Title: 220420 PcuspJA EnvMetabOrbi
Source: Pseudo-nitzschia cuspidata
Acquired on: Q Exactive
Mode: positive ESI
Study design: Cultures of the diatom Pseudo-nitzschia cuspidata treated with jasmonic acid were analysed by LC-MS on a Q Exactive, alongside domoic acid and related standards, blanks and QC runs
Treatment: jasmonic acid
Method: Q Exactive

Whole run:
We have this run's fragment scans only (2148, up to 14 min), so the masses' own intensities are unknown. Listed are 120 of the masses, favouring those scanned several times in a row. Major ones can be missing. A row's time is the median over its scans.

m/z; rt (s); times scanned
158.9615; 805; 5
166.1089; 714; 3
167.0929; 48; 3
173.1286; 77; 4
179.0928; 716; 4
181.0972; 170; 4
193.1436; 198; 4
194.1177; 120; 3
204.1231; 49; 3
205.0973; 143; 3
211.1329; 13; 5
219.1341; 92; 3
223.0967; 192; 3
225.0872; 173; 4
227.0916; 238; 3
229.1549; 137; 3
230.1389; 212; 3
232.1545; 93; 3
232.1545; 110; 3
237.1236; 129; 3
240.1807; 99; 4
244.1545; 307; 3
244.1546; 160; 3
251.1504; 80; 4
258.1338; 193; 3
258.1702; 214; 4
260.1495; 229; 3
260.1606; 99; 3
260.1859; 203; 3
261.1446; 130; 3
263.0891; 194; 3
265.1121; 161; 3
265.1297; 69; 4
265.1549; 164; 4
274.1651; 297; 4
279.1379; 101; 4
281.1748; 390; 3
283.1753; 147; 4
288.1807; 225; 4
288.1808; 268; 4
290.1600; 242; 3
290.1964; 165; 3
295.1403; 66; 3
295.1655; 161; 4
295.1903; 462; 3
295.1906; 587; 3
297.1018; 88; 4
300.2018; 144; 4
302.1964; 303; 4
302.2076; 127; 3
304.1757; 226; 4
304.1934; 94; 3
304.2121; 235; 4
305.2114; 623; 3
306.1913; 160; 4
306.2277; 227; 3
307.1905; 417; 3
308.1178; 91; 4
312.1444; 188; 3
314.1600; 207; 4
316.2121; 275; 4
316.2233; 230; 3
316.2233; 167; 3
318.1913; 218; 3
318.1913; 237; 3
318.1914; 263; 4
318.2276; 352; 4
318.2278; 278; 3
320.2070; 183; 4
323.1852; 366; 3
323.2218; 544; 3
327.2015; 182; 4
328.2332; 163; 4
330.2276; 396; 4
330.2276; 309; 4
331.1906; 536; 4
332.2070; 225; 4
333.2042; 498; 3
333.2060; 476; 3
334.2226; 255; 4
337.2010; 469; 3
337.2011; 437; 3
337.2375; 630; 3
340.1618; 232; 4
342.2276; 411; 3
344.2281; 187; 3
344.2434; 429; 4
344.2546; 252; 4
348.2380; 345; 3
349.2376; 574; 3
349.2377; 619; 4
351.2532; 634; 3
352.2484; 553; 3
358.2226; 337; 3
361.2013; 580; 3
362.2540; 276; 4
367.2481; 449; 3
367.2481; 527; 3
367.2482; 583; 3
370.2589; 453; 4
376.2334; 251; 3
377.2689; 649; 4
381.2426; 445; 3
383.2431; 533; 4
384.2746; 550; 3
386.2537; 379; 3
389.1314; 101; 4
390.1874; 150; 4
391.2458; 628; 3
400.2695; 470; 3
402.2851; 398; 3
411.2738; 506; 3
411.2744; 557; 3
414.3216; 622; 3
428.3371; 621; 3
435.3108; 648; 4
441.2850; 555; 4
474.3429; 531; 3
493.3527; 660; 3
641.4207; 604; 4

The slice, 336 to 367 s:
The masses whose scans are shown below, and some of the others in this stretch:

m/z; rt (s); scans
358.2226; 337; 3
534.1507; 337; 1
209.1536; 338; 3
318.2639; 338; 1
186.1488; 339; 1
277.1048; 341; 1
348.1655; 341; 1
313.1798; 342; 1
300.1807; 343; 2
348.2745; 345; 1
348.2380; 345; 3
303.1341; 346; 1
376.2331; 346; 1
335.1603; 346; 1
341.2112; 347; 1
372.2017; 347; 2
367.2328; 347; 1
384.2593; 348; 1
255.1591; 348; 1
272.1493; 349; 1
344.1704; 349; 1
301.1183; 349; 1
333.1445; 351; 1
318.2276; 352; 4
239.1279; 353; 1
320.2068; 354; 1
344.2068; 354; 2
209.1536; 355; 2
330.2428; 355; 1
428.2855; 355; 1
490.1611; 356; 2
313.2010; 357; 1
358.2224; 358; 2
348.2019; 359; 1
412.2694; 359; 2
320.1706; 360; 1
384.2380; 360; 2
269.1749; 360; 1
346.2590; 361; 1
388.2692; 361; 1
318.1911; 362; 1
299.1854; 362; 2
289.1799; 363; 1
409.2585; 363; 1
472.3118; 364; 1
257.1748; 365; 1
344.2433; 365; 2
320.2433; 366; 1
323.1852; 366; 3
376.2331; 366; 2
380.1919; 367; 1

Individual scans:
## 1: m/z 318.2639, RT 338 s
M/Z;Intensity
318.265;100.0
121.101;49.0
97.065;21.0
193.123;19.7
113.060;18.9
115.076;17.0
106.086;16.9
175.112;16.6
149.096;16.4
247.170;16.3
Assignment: The ion is C17H36NO4+. This scan alone may not settle the call.
Peak formulas, by exact mass: 97.065: C6H9O+; 106.086: C4H12NO2+; 113.060: C6H9O2+; 115.076: C6H11O2+; 149.096: C10H13O+; 318.265: C17H36NO4+ (precursor)

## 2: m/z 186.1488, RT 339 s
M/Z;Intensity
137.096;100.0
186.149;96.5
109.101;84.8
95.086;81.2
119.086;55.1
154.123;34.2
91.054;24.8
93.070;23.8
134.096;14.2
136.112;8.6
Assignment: The ion is C10H20NO2+.
Peak formulas, by exact mass: 91.054: C7H7+; 93.070: C7H9+; 95.086: C7H11+ (loss of C3H9NO2); 109.101: C8H13+ (loss of C2H7NO2); 119.086: C9H11+; 134.096: C9H12N+; 136.112: C9H14N+; 154.123: C9H16NO+ (loss of CH4O); 186.149: C10H20NO2+ (precursor)

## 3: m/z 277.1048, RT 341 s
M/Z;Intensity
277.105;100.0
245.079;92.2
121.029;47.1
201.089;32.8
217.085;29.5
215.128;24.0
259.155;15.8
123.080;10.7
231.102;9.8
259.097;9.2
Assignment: Best ion formula, uncertain: C13H18NaO5+.
Peak formulas, by exact mass: 121.029: C7H5O2+; 201.089: C11H14NaO2+ (loss of C2H4O3); 217.085: C13H13O3+; 245.079: C12H14NaO4+ (loss of CH4O); 277.105: C13H18NaO5+ (precursor)

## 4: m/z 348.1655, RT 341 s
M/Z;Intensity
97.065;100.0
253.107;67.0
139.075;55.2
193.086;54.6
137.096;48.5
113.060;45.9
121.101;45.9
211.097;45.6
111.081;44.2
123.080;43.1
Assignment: Ion C15H26NO8+, likely [M+NH4]+ of C15H22O8; structure open.
Peak formulas, by exact mass: 97.065: C6H9O+; 111.081: C7H11O+; 113.060: C6H9O2+; 139.075: C8H11O2+; 211.097: C11H15O4+; 253.107: C13H17O5+

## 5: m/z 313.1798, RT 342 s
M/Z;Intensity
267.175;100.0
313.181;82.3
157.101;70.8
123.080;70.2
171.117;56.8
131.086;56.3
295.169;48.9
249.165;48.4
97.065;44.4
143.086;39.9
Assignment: The ion is C20H25O3+.
Peak formulas, by exact mass: 97.065: C6H9O+; 131.086: C10H11+; 143.086: C11H11+; 157.101: C12H13+; 171.117: C13H15+; 267.175: C19H23O+ (loss of CH2O2); 295.169: C20H23O2+ (loss of H2O); 313.181: C20H25O3+ (precursor)

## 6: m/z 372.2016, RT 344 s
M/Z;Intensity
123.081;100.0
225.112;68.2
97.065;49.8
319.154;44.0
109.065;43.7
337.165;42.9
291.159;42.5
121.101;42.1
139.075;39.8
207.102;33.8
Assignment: Ion C18H30NO7+, likely [M+NH4]+ of C18H26O7; structure open.
Peak formulas, by exact mass: 97.065: C6H9O+; 109.065: C7H9O+; 139.075: C8H11O2+; 207.102: C12H15O3+; 225.112: C12H17O4+; 291.159: C17H23O4+; 319.154: C18H23O5+ (loss of 2 H2O + NH3); 337.165: C18H25O6+ (loss of H2O + NH3)

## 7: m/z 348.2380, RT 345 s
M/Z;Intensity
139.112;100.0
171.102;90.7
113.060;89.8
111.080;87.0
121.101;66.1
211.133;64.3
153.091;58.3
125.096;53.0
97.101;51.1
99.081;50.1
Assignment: Ion C17H34NO6+, likely [M+NH4]+ of C17H30O6; structure open. This scan alone may not settle the call.
Peak formulas, by exact mass: 97.101: C7H13+; 99.081: C6H11O+; 111.080: C7H11O+; 113.060: C6H9O2+; 125.096: C8H13O+; 139.112: C9H15O+; 153.091: C9H13O2+; 171.102: C9H15O3+

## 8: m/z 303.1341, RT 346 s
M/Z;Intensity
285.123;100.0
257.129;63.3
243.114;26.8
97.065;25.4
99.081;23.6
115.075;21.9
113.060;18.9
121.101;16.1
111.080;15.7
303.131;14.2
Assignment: The ion is C16H19N2O4+.
Peak formulas, by exact mass: 97.065: C6H9O+; 99.081: C6H11O+; 111.080: C7H11O+; 113.060: C6H9O2+; 115.075: C6H11O2+; 243.114: C14H15N2O2+ (loss of C2H4O2); 257.129: C15H17N2O2+ (loss of CH2O2); 285.123: C16H17N2O3+ (loss of H2O); 303.131: C16H19N2O4+ (precursor)

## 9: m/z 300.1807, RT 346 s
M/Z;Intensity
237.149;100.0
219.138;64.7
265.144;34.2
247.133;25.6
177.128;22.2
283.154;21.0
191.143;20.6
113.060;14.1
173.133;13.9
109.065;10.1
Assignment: Ion C15H26NO5+, likely [M+NH4]+ of C15H22O5; structure open.
Peak formulas, by exact mass: 109.065: C7H9O+; 113.060: C6H9O2+; 173.133: C13H17+; 177.128: C12H17O+; 191.143: C13H19O+; 219.138: C14H19O2+; 237.149: C14H21O3+ (loss of CH5NO2); 247.133: C15H19O3+ (loss of 2 H2O + NH3); 265.144: C15H21O4+ (loss of H2O + NH3); 283.154: C15H23O5+ (loss of NH3)

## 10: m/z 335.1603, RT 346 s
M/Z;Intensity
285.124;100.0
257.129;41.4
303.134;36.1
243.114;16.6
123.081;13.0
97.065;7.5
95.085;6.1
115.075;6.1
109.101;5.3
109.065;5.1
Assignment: Ion C17H23N2O5+, likely [M+H]+ of C17H22N2O5; structure open.
Peak formulas, by exact mass: 95.085: C7H11+; 97.065: C6H9O+; 109.065: C7H9O+; 109.101: C8H13+; 115.075: C6H11O2+; 243.114: C14H15N2O2+ (loss of C3H8O3); 257.129: C15H17N2O2+ (loss of C2H6O3); 285.124: C16H17N2O3+; 303.134: C16H19N2O4+ (loss of CH4O)

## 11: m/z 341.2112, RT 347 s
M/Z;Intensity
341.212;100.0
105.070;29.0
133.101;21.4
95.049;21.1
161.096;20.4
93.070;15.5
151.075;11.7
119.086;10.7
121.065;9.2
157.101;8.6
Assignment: The ion is C22H29O3+.
Peak formulas, by exact mass: 93.070: C7H9+; 95.049: C6H7O+; 105.070: C8H9+; 119.086: C9H11+; 121.065: C8H9O+; 151.075: C9H11O2+; 157.101: C12H13+; 161.096: C11H13O+; 341.212: C22H29O3+ (precursor)

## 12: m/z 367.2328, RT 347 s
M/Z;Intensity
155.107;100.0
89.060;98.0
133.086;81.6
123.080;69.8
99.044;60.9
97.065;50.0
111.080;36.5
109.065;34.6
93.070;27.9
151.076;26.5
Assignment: The ion is C17H35O8+. This ion alone may not settle the call.
Peak formulas, by exact mass: 89.060: C4H9O2+; 93.070: C7H9+; 97.065: C6H9O+; 99.044: C5H7O2+; 109.065: C7H9O+; 111.080: C7H11O+; 151.076: C9H11O2+; 155.107: C9H15O2+

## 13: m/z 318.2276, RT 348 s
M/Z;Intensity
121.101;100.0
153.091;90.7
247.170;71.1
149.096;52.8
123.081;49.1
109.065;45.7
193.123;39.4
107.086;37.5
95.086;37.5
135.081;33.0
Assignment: Ion C16H32NO5+, likely [M+NH4]+ of C16H28O5; structure open.
Peak formulas, by exact mass: 95.086: C7H11+; 107.086: C8H11+; 109.065: C7H9O+; 135.081: C9H11O+; 149.096: C10H13O+; 153.091: C9H13O2+; 247.170: C16H23O2+

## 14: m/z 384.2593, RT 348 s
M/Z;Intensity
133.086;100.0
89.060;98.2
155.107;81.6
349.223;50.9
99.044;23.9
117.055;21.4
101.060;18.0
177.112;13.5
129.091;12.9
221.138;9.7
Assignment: Ion C17H38NO8+, likely [M+NH4]+ of C17H34O8; structure open.
Peak formulas, by exact mass: 89.060: C4H9O2+; 99.044: C5H7O2+; 101.060: C5H9O2+; 117.055: C5H9O3+; 129.091: C7H13O2+; 155.107: C9H15O2+; 177.112: C8H17O4+; 221.138: C10H21O5+; 349.223: C17H33O7+ (loss of H2O + NH3)

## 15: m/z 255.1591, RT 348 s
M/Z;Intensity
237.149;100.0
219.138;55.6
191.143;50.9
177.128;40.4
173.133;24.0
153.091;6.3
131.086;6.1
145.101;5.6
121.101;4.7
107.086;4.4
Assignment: Level 3: related to the [M+H]+ ion of Loliolide, CC1(C)CC(O)CC2(C)OC(=O)C=C12, with +C3H6O (+58.0419 Da). That gives C14H22O4 ([M+H]+). The link is tentative.
Peak formulas, by exact mass: 107.086: C8H11+; 131.086: C10H11+; 153.091: C9H13O2+; 177.128: C12H17O+ (loss of C2H6O3); 191.143: C13H19O+ (loss of CH2O2 + H2O); 219.138: C14H19O2+ (loss of 2 H2O); 237.149: C14H21O3+ (loss of H2O)

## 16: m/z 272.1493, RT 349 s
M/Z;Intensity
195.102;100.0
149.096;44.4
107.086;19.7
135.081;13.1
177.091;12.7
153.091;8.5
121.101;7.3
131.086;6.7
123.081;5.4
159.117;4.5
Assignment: The ion is C13H22NO5+.
Peak formulas, by exact mass: 107.086: C8H11+; 131.086: C10H11+; 135.081: C9H11O+; 149.096: C10H13O+; 153.091: C9H13O2+; 159.117: C12H15+; 177.091: C11H13O2+; 195.102: C11H15O3+ (loss of C2H7NO2)

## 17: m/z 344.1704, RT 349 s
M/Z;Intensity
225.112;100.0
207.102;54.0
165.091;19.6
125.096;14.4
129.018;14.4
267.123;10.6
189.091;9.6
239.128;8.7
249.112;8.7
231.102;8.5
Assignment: Ion C16H26NO7+, likely [M+NH4]+ of C16H22O7; structure open.
Peak formulas, by exact mass: 125.096: C8H13O+; 129.018: C5H5O4+; 165.091: C10H13O2+; 189.091: C12H13O2+; 207.102: C12H15O3+; 225.112: C12H17O4+; 231.102: C14H15O3+; 239.128: C13H19O4+; 249.112: C14H17O4+; 267.123: C14H19O5+ (loss of C2H7NO2)

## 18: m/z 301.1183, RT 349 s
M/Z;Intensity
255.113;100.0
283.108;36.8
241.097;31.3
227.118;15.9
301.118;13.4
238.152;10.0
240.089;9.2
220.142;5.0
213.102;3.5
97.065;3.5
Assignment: The ion is C16H17N2O4+.
Peak formulas, by exact mass: 227.118: C14H15N2O+ (loss of C2H2O3); 241.097: C14H13N2O2+ (loss of C2H4O2); 255.113: C15H15N2O2+ (loss of CH2O2); 283.108: C16H15N2O3+ (loss of H2O); 301.118: C16H17N2O4+ (precursor)

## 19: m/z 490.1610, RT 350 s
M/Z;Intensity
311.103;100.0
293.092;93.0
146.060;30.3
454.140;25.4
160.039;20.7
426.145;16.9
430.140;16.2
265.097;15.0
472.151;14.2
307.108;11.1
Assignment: Ion C26H24N3O7+, likely [M+H]+ of C26H23N3O7; structure open. Class: Benzene and substituted derivatives.
Peak formulas, by exact mass: 146.060: C9H8NO+; 160.039: C9H6NO2+; 265.097: C16H13N2O2+; 293.092: C17H13N2O3+; 307.108: C18H15N2O3+; 311.103: C17H15N2O4+; 426.145: C25H20N3O4+ (loss of CH2O2 + H2O); 430.140: C24H20N3O5+ (loss of C2H4O2); 454.140: C26H20N3O5+ (loss of 2 H2O); 472.151: C26H22N3O6+ (loss of H2O)

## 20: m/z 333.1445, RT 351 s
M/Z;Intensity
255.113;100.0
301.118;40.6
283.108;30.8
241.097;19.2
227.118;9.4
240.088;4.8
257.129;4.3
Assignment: Ion C17H21N2O5+, likely [M+H]+ of C17H20N2O5; structure open.
Peak formulas, by exact mass: 227.118: C14H15N2O+; 241.097: C14H13N2O2+ (loss of C3H8O3); 255.113: C15H15N2O2+ (loss of C2H6O3); 257.129: C15H17N2O2+ (loss of C2H4O3); 283.108: C16H15N2O3+; 301.118: C16H17N2O4+ (loss of CH4O)

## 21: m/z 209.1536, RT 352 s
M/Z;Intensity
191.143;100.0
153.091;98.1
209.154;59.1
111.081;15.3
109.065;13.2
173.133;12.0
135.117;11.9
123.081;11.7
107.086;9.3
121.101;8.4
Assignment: The ion is C13H21O2+.
Peak formulas, by exact mass: 107.086: C8H11+; 109.065: C7H9O+; 111.081: C7H11O+ (loss of C6H10O); 135.117: C10H15+ (loss of C3H6O2); 153.091: C9H13O2+ (loss of C4H8); 173.133: C13H17+ (loss of 2 H2O); 191.143: C13H19O+ (loss of H2O); 209.154: C13H21O2+ (precursor)

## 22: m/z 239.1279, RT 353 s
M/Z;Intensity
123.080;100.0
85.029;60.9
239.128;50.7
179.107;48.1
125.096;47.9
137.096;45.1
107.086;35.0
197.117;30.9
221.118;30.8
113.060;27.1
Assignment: The ion is C13H19O4+.
Peak formulas, by exact mass: 85.029: C4H5O2+; 107.086: C8H11+; 113.060: C6H9O2+; 125.096: C8H13O+; 179.107: C11H15O2+ (loss of C2H4O2); 197.117: C11H17O3+ (loss of C2H2O); 221.118: C13H17O3+ (loss of H2O); 239.128: C13H19O4+ (precursor)

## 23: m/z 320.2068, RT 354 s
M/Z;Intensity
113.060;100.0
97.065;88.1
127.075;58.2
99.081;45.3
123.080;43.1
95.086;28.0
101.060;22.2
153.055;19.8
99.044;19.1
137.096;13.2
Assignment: Ion C15H30NO6+, likely [M+NH4]+ of C15H26O6; structure open.
Possible structures for C15H26O6 [M+NH4]+ (probability): CC1(C)OCC(C2OC(C)(C)OC2C2COC(C)(C)O2)O1 0.21; something else 0.79
Peak formulas, by exact mass: 95.086: C7H11+; 97.065: C6H9O+; 99.044: C5H7O2+; 99.081: C6H11O+; 101.060: C5H9O2+; 113.060: C6H9O2+; 127.075: C7H11O2+; 153.055: C8H9O3+

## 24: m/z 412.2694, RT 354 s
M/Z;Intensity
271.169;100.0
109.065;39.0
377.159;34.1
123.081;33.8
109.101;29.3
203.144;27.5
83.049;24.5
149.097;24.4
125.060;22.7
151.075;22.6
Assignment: Ion C22H38NO6+, likely [M+NH4]+ of C22H34O6; structure open.
Peak formulas, by exact mass: 83.049: C5H7O+; 109.065: C7H9O+; 109.101: C8H13+; 125.060: C7H9O2+; 149.097: C10H13O+; 151.075: C9H11O2+; 203.144: C14H19O+

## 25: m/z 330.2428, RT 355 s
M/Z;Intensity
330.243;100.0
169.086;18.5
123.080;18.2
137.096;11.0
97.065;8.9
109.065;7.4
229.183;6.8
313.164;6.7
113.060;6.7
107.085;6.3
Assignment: The ion is C21H32NO2+.
Peak formulas, by exact mass: 97.065: C6H9O+; 107.085: C8H11+; 109.065: C7H9O+; 113.060: C6H9O2+; 229.183: C16H23N+•; 330.243: C21H32NO2+ (precursor)

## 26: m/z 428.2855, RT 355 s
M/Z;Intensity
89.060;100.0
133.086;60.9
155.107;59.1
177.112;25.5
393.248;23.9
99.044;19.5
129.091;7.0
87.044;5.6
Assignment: Ion C19H42NO9+, likely [M+NH4]+ of C19H38O9; structure open.
Peak formulas, by exact mass: 87.044: C4H7O2+; 89.060: C4H9O2+; 99.044: C5H7O2+; 129.091: C7H13O2+; 155.107: C9H15O2+; 177.112: C8H17O4+; 393.248: C19H37O8+ (loss of H2O + NH3)

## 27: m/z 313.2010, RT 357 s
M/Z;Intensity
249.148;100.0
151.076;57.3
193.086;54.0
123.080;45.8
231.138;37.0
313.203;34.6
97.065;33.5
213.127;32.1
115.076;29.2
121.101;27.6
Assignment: Ion C17H29O5+, likely [M+H]+ of C17H28O5; structure open.
Possible structures for C17H28O5 [M+H]+ (probability): Arteether, CCOC1OC2OC3(C)CCC4C(C)CCC(C1C)C24OO3 0.11; methyl 9-(2-methoxy-3,4-dimethyl-5-oxofuran-2-yl)nonanoate, COC(=O)CCCCCCCCC1(OC)OC(=O)C(C)=C1C 0.10; something else 0.79
Peak formulas, by exact mass: 97.065: C6H9O+; 115.076: C6H11O2+; 151.076: C9H11O2+; 213.127: C15H17O+; 231.138: C15H19O2+; 249.148: C15H21O3+; 313.203: C17H29O5+ (precursor)

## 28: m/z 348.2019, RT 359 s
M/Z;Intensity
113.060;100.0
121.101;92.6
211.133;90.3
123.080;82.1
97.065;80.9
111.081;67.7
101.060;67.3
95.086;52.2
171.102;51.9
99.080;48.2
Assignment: Best ion formula, uncertain: C16H30NO7+.
Possible structures for C16H26O7 [M+NH4]+ (probability): CC1=C(COCC2OC(O)C(O)C(O)C2O)C(C)(C)CCC1=O 0.14; Schizonepetoside C, CC(COC1OC(CO)C(O)C(O)C1O)=C1CCC(C)CC1=O 0.11; CC1=CC(=O)CC(C)(C)C1COCC1OC(O)C(O)C(O)C1O 0.08; something else 0.67
Peak formulas, by exact mass: 95.086: C7H11+; 97.065: C6H9O+; 99.080: C6H11O+; 101.060: C5H9O2+; 111.081: C7H11O+; 113.060: C6H9O2+; 171.102: C9H15O3+; 211.133: C12H19O3+

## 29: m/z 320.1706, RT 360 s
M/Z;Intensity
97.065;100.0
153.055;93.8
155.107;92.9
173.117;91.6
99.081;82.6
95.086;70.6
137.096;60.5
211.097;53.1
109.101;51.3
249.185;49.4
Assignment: Best ion formula, uncertain: C14H26NO7+.
Possible structures for C14H22O7 [M+NH4]+ (probability): (5,6-diacetyloxy-3,4-dimethyloxan-2-yl)methyl acetate, CC(=O)OCC1OC(OC(C)=O)C(OC(C)=O)C(C)C1C 0.13; COC(C)C1(OC(C)=O)CC(C)C(C)(OC(C)=O)C(=O)O1 0.08; CC(=O)OCC1OC(C)C(OC(C)=O)C(OC(C)=O)C1C 0.03; something else 0.76
Peak formulas, by exact mass: 95.086: C7H11+; 97.065: C6H9O+; 99.081: C6H11O+; 109.101: C8H13+; 153.055: C8H9O3+; 155.107: C9H15O2+; 173.117: C9H17O3+; 211.097: C11H15O4+

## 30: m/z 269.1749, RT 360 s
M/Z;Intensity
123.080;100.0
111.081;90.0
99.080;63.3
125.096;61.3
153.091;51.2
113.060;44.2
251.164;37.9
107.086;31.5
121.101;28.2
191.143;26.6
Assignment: The ion is C15H25O4+.
Peak formulas, by exact mass: 99.080: C6H11O+; 107.086: C8H11+; 111.081: C7H11O+; 113.060: C6H9O2+; 125.096: C8H13O+; 153.091: C9H13O2+; 191.143: C13H19O+ (loss of C2H6O3); 251.164: C15H23O3+ (loss of H2O)

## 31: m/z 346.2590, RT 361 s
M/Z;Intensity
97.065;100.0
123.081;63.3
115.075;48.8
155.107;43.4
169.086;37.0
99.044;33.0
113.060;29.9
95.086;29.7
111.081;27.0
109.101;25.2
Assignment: Best ion formula, uncertain: C18H36NO5+.
Peak formulas, by exact mass: 95.086: C7H11+; 97.065: C6H9O+; 99.044: C5H7O2+; 109.101: C8H13+; 111.081: C7H11O+; 113.060: C6H9O2+; 115.075: C6H11O2+; 155.107: C9H15O2+; 169.086: C9H13O3+

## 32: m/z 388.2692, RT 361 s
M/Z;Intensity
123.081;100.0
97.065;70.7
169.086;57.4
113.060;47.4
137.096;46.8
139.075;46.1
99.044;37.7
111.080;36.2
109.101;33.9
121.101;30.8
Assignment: Tentative formulas, best first: C20H38NO6+ 0.84. Assuming C20H38NO6+: assigned ions: 169.086 C9H13O3+, 139.075 C8H11O2+, 113.060 C6H9O2+, 111.080 C7H11O+, 109.101 C8H13+, 99.044 C5H7O2+, 97.065 C6H9O+. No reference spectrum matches.

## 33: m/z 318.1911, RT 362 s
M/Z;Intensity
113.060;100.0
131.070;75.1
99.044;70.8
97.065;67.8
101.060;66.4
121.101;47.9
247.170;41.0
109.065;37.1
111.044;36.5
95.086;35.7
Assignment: Best ion formula, uncertain: C15H28NO6+.
Peak formulas, by exact mass: 95.086: C7H11+; 97.065: C6H9O+; 99.044: C5H7O2+; 101.060: C5H9O2+; 109.065: C7H9O+; 111.044: C6H7O2+; 113.060: C6H9O2+; 131.070: C6H11O3+

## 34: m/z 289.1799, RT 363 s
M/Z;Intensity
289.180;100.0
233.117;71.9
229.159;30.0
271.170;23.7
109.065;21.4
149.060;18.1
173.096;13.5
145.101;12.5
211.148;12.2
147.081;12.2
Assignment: The ion is C18H25O3+.
Peak formulas, by exact mass: 109.065: C7H9O+; 145.101: C11H13+; 147.081: C10H11O+; 149.060: C9H9O2+; 173.096: C12H13O+; 211.148: C16H19+ (loss of C2H6O3); 229.159: C16H21O+ (loss of C2H4O2); 233.117: C14H17O3+ (loss of C4H8); 271.170: C18H23O2+ (loss of H2O); 289.180: C18H25O3+ (precursor)

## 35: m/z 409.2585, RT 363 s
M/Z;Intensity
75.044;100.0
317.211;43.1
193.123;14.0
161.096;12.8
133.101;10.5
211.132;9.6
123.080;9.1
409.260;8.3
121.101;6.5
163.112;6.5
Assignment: Best ion formula, uncertain: C23H37O6+.
Peak formulas, by exact mass: 75.044: C3H7O2+; 161.096: C11H13O+; 163.112: C11H15O+; 193.123: C12H17O2+; 211.132: C12H19O3+; 317.211: C20H29O3+ (loss of C3H8O3); 409.260: C23H37O6+ (precursor)

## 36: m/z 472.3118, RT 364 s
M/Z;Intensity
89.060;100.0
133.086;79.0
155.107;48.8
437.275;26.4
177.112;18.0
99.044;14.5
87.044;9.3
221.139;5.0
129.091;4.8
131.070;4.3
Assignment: Ion C21H46NO10+, likely [M+NH4]+ of C21H42O10; structure open.
Peak formulas, by exact mass: 87.044: C4H7O2+; 89.060: C4H9O2+; 99.044: C5H7O2+; 129.091: C7H13O2+; 131.070: C6H11O3+; 155.107: C9H15O2+; 177.112: C8H17O4+; 221.139: C10H21O5+; 437.275: C21H41O9+ (loss of H2O + NH3)

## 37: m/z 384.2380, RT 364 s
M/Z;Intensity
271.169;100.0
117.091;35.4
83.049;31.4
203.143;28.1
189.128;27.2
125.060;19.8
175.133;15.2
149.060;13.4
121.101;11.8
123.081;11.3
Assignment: Ion C20H34NO6+, likely [M+NH4]+ of C20H30O6; structure open.
Peak formulas, by exact mass: 83.049: C5H7O+; 117.091: C6H13O2+; 125.060: C7H9O2+; 149.060: C9H9O2+; 175.133: C9H19O3+; 189.128: C13H17O+; 203.143: C14H19O+; 271.169: C18H23O2+

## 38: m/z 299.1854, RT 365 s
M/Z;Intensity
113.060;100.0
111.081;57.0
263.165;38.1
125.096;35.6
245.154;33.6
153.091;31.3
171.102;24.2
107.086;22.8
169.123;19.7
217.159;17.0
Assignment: The ion is C16H27O5+.
Peak formulas, by exact mass: 107.086: C8H11+; 111.081: C7H11O+; 113.060: C6H9O2+; 125.096: C8H13O+; 153.091: C9H13O2+; 169.123: C10H17O2+; 171.102: C9H15O3+; 217.159: C15H21O+; 245.154: C16H21O2+ (loss of 3 H2O); 263.165: C16H23O3+ (loss of 2 H2O)

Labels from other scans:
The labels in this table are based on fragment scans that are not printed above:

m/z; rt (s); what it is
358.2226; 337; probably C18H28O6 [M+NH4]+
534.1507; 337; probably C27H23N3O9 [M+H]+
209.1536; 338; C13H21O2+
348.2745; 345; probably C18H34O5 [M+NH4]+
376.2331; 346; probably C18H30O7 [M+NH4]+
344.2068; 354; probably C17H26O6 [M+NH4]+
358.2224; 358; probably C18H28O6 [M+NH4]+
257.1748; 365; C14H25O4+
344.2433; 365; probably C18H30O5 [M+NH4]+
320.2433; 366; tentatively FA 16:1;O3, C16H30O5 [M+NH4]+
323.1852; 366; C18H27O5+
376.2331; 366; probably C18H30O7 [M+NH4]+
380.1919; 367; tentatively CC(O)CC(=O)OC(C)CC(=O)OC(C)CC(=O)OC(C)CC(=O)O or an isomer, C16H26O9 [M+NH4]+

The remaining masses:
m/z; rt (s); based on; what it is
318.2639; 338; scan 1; probably C17H36NO4+
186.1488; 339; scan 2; C10H20NO2+
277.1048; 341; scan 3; tentatively C13H18NaO5+
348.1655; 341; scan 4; probably C15H22O8 [M+NH4]+
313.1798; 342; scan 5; C20H25O3+
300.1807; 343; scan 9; probably C15H22O5 [M+NH4]+
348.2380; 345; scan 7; probably C17H30O6 [M+NH4]+
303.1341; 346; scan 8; C16H19N2O4+
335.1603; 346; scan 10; probably C17H22N2O5 [M+H]+
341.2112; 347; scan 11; C22H29O3+
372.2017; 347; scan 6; probably C18H26O7 [M+NH4]+
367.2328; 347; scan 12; probably C17H35O8+
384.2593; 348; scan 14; probably C17H34O8 [M+NH4]+, in a PEG-type series, so probably a contaminant
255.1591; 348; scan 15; probably C14H22O4 [M+H]+
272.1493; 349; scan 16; C13H22NO5+
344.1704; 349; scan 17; probably C16H22O7 [M+NH4]+
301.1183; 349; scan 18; C16H17N2O4+
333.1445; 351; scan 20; probably C17H20N2O5 [M+H]+
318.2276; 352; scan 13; probably C16H28O5 [M+NH4]+
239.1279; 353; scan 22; C13H19O4+
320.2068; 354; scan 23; probably C15H26O6 [M+NH4]+
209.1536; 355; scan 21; C13H21O2+
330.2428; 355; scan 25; C21H32NO2+
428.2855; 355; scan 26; probably C19H38O9 [M+NH4]+, in a PEG-type series, so probably a contaminant
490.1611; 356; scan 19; probably C26H23N3O7 [M+H]+
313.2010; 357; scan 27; probably C17H28O5 [M+H]+
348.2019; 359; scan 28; tentatively C16H30NO7+
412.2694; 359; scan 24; probably C22H34O6 [M+NH4]+
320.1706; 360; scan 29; tentatively C14H26NO7+
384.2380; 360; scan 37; probably C20H30O6 [M+NH4]+
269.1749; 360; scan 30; C15H25O4+
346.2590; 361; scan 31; tentatively C18H36NO5+
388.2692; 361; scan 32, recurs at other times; unknown (perhaps background, or a peak's tail)
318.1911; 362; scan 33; tentatively C15H28NO6+
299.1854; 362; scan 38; C16H27O5+
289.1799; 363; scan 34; C18H25O3+
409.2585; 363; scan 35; tentatively C23H37O6+
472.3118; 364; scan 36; probably C21H42O10 [M+NH4]+, in a PEG-type series, so probably a contaminant